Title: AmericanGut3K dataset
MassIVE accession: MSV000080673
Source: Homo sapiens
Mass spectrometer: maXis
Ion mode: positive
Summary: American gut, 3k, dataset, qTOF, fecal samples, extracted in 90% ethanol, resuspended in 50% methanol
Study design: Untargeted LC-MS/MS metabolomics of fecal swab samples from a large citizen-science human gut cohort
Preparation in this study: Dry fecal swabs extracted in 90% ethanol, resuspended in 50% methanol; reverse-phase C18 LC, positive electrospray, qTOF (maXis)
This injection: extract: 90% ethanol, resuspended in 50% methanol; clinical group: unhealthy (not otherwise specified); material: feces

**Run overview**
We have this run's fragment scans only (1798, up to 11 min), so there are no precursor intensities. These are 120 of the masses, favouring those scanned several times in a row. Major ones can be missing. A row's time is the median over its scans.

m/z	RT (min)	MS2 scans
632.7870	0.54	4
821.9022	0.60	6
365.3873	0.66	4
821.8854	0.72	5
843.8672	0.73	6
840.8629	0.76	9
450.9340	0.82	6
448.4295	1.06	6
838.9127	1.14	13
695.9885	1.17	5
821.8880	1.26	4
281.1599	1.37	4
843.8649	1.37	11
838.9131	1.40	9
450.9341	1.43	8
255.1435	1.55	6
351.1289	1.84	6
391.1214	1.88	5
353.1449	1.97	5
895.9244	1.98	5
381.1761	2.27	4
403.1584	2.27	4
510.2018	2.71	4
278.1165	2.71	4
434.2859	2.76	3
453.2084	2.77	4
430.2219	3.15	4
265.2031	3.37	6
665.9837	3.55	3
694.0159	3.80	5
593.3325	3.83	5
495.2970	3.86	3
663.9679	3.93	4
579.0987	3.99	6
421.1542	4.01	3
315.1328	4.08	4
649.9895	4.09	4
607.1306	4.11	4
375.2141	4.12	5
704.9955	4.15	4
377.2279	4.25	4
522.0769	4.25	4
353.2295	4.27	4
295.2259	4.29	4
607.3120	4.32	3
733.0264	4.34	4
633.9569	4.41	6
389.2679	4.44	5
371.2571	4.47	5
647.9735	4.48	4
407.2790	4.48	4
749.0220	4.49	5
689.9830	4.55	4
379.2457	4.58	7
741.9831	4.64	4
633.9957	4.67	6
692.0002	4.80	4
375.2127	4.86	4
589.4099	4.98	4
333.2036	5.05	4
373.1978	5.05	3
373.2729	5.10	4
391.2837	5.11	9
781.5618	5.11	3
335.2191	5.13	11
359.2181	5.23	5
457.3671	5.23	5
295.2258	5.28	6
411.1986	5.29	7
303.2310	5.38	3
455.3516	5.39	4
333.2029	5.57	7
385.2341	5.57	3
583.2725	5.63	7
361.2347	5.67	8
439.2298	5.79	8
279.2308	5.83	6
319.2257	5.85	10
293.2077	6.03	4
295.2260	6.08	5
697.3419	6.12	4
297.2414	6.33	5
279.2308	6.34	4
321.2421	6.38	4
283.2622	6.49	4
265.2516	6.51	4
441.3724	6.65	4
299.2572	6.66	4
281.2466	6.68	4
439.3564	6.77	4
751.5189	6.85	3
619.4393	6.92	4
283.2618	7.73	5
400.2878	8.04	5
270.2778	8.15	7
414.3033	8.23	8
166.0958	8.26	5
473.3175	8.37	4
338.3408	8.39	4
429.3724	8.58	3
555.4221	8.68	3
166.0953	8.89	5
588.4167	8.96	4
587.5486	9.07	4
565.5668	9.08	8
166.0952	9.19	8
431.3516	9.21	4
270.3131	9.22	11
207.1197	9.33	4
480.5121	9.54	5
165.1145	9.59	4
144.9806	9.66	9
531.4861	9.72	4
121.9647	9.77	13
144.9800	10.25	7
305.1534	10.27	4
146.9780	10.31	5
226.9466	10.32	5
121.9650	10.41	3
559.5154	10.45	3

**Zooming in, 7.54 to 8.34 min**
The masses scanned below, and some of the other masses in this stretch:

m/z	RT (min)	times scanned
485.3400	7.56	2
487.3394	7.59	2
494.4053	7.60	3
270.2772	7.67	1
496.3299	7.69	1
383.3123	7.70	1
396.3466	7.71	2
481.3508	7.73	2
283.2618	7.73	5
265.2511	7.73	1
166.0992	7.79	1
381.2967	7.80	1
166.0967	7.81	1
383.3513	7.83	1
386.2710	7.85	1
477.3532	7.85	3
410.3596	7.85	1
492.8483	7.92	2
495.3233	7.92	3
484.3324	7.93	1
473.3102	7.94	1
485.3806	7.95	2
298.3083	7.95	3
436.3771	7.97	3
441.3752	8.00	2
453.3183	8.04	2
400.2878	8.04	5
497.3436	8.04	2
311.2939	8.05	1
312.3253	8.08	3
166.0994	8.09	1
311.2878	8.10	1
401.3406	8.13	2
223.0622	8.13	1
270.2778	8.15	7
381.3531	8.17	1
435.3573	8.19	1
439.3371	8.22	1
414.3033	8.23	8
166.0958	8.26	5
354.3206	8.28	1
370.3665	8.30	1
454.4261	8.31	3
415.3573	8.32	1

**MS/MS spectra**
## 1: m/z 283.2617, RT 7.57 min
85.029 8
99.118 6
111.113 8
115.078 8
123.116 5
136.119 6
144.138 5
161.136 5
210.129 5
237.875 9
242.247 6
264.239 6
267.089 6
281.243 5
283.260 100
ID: Ion formula C18H35O2+; adduct and structure open. This scan alone may not settle the call.

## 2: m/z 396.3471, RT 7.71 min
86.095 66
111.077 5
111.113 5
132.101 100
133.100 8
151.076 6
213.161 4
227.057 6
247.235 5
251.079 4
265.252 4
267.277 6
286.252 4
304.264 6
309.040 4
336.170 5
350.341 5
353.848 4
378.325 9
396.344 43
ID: Probably FA 18:1 amide of leucine, C24H45NO3, as [M+H]+. Confidence 0.80.
Peak assignments:
86.095 C5H12N+
132.101 C6H14NO2+
133.100 C10H13+
151.076 C9H11O2+
265.252 C18H33O+
350.341 C23H44NO+
396.344 C24H46NO3+ precursor

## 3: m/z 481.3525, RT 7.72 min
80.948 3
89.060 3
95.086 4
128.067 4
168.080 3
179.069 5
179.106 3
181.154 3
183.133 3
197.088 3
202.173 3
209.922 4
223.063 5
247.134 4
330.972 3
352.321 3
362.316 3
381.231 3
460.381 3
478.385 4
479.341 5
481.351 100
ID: Tentative composition C26H50NaO6+. Another ion of the same compound would help confirm this.

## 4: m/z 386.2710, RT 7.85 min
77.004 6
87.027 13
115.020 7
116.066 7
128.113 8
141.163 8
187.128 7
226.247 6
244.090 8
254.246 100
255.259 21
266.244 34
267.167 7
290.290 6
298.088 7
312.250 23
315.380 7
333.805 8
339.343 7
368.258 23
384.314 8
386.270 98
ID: Precursor loses H2O to 368.258. Formula candidates: C21H40NO3S+ 0.62. The first would be C21H39NO3S as [M+H]+. Assuming C21H40NO3S+: peaks explained: 368.258 C21H38NO2S+, 312.250 C18H34NO3+, 266.244 C17H32NO+, 254.246 C16H32NO+, 141.163 C10H21+, 115.020 C5H7OS+, 87.027 C4H7S+, 77.004 C2H5OS+. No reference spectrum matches.

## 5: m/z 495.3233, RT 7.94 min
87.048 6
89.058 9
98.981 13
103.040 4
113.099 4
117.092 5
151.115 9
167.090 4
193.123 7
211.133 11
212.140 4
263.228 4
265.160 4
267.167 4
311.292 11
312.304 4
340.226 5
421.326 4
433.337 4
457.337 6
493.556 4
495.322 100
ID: Precursor loses C2H2O3 to 421.326. Low-mass fragments fit 89.058 C4H9O2+. Possible markers: 89.058 (polyethylene glycol unit). Formula: undetermined. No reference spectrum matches.

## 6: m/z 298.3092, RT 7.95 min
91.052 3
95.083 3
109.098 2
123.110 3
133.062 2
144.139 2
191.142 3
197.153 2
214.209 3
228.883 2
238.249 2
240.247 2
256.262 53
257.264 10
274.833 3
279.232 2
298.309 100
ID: C19H40NO+; most likely C19H39NO as [M+H]+. No structure assigned. This scan alone may not settle the call. Confidence 0.80.
Peak assignments:
256.262 C16H34NO+
298.309 C19H40NO+ precursor
Ranked candidates for C19H39NO [M+H]+:
Palmitoylisopropylamide, CCCCCCCCCCCCCCCC(=O)NC(C)C 10%
Hexadecanoic acid propylamide, CCCCCCCCCCCCCCCC(=O)NCCC 8%
not listed 82%

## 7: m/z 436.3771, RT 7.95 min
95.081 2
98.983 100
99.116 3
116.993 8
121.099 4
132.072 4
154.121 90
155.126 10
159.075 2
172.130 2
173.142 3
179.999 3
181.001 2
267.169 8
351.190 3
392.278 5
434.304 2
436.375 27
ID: C27H50NO3+; most likely C27H49NO3 as [M+H]+. No structure assigned.

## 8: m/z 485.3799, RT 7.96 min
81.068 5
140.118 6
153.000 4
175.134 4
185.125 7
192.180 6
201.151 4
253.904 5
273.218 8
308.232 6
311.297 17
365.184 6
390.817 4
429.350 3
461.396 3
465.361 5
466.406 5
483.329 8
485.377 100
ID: Tentative composition C28H53O6+. This scan alone may not settle the call.

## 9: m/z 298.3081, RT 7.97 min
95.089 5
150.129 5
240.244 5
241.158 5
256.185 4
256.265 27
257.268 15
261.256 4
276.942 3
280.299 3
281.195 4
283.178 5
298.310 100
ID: C19H40NO+; most likely C19H39NO as [M+H]+. No structure assigned. Confidence 0.70.
Peak assignments:
256.265 C16H34NO+
280.299 C19H38N+
298.310 C19H40NO+ precursor
Ranked candidates for C19H39NO [M+H]+:
Hexadecanoic acid propylamide, CCCCCCCCCCCCCCCC(=O)NCCC 13%
Palmitoylisopropylamide, CCCCCCCCCCCCCCCC(=O)NC(C)C 7%
not listed 80%

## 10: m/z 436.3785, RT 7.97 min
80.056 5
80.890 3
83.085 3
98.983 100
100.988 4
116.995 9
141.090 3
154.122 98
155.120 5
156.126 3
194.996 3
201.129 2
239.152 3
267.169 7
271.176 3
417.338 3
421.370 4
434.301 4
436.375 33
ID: C27H50NO3+; most likely C27H49NO3 as [M+H]+. No structure assigned.

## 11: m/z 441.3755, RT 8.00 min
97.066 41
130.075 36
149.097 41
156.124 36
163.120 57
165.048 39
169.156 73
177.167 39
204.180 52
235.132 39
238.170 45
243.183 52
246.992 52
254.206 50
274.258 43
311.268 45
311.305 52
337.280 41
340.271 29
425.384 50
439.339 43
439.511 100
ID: Tentative composition C30H49O2+. This scan alone may not settle the call.

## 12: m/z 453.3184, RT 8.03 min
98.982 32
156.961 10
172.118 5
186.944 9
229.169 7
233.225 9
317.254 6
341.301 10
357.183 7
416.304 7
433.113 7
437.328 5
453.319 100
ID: Tentative composition C24H46NaO6+. This scan alone may not settle the call.

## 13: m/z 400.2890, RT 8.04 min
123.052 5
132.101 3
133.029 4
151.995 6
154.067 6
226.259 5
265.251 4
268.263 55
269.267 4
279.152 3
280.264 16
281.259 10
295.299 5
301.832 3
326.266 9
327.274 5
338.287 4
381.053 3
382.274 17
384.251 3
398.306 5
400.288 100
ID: Formula candidates: C22H42NO3S+ 0.13. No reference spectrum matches.

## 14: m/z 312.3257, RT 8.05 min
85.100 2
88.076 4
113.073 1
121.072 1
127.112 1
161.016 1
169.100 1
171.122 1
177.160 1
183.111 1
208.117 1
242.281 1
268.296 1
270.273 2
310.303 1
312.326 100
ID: Tentative composition C20H42NO+.

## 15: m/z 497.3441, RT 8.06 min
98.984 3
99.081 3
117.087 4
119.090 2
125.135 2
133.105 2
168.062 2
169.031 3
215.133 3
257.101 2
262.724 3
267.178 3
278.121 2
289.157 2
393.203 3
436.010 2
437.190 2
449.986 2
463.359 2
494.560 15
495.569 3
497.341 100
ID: Tentative composition C28H49O7+. This scan alone may not settle the call.

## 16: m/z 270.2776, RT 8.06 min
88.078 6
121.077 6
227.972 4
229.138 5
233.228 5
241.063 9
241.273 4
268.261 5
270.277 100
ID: Tentative composition C17H36NO+. This scan alone may not settle the call.

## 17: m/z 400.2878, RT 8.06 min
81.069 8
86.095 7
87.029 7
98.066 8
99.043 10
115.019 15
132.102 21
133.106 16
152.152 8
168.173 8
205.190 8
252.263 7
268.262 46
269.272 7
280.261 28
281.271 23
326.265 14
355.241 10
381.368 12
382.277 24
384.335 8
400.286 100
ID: Precursor loses H2O to 382.277. Formula candidates: C22H42NO3S+ 0.53. The first would be C22H41NO3S as [M+H]+. Assuming C22H42NO3S+: assigned product ions: 382.277 C22H40NO2S+, 326.265 C19H36NO3+, 280.261 C18H34NO+, 268.262 C17H34NO+, 168.173 C11H22N+, 133.106 C7H17S+, 132.102 C6H14NO2+, 99.043 C5H7O2+, 86.095 C5H12N+, 81.069 C6H9+. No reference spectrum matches.

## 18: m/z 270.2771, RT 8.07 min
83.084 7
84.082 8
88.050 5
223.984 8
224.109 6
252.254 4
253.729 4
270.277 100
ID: Ion formula C17H36NO+; adduct and structure open. This scan alone may not settle the call.

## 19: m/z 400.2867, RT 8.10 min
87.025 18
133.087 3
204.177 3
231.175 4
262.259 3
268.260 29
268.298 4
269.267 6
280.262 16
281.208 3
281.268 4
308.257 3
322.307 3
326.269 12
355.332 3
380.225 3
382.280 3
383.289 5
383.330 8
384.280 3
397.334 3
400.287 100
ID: Precursor loses H2O to 382.280. Formula candidates: C22H42NO3S+ 0.75. The first would be C22H41NO3S as [M+H]+. Assuming C22H42NO3S+: assigned product ions: 382.280 C22H40NO2S+, 326.269 C19H36NO3+, 322.307 C21H40NO+, 308.257 C19H34NO2+, 281.208 C17H29O3+, 280.262 C18H34NO+, 268.298 C18H38N+, 268.260 C17H34NO+, 231.175 C13H27OS+, 204.177 C11H26NS+, 87.025 C4H7S+. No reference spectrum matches.

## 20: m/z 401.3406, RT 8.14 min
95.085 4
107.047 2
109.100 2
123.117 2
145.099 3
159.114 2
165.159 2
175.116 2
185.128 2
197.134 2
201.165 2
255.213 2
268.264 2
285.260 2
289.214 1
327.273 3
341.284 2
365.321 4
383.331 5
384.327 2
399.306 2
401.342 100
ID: Ion formula C27H45O2+; adduct and structure open.

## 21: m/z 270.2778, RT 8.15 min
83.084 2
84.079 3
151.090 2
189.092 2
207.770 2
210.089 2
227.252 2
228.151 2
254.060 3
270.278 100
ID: Tentative composition C17H36NO+.

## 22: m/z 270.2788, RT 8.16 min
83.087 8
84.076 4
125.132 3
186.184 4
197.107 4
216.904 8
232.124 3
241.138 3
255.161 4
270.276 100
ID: Tentative composition C17H36NO+.

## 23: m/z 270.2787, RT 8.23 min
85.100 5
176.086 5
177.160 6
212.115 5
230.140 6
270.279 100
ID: Ion formula C17H36NO+; adduct and structure open. This scan alone may not settle the call.

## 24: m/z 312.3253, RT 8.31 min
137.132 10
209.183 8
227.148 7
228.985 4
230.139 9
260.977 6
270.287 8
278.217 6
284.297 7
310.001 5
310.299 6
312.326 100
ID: Tentative composition C20H42NO+. This scan alone may not settle the call.

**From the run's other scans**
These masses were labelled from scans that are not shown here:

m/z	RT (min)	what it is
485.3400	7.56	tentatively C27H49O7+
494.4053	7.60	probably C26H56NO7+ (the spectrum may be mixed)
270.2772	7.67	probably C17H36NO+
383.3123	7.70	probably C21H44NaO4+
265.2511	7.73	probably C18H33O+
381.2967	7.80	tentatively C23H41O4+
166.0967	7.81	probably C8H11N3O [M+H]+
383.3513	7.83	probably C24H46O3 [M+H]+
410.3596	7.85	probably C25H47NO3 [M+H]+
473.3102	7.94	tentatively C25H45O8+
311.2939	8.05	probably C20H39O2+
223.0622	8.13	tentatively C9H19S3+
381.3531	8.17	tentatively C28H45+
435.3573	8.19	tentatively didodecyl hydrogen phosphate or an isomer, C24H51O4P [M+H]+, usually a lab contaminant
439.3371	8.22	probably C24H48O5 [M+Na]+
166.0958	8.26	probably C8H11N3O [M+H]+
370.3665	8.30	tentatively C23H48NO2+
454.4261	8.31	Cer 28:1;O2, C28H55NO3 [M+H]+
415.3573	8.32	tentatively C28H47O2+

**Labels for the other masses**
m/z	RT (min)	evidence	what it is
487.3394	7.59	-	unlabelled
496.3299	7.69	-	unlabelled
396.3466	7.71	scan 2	likely FA 18:1 amide of leucine, C24H45NO3 [M+H]+
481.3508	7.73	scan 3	tentatively C26H50NaO6+
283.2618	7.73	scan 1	probably C18H35O2+
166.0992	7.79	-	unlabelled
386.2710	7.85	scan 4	unlabelled
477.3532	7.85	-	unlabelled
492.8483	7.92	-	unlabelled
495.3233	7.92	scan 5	unlabelled
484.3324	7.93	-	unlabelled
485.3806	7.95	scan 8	tentatively C28H53O6+
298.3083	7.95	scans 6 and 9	probably C19H39NO [M+H]+
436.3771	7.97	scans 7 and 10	probably C27H49NO3 [M+H]+
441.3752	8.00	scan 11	tentatively C30H49O2+
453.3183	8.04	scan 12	tentatively C24H46NaO6+
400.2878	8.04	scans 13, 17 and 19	unlabelled
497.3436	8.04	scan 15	tentatively C28H49O7+
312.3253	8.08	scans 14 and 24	tentatively C20H42NO+
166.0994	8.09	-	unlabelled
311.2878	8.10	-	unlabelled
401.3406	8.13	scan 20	probably C27H45O2+
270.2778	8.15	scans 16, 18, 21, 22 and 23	tentatively C17H36NO+
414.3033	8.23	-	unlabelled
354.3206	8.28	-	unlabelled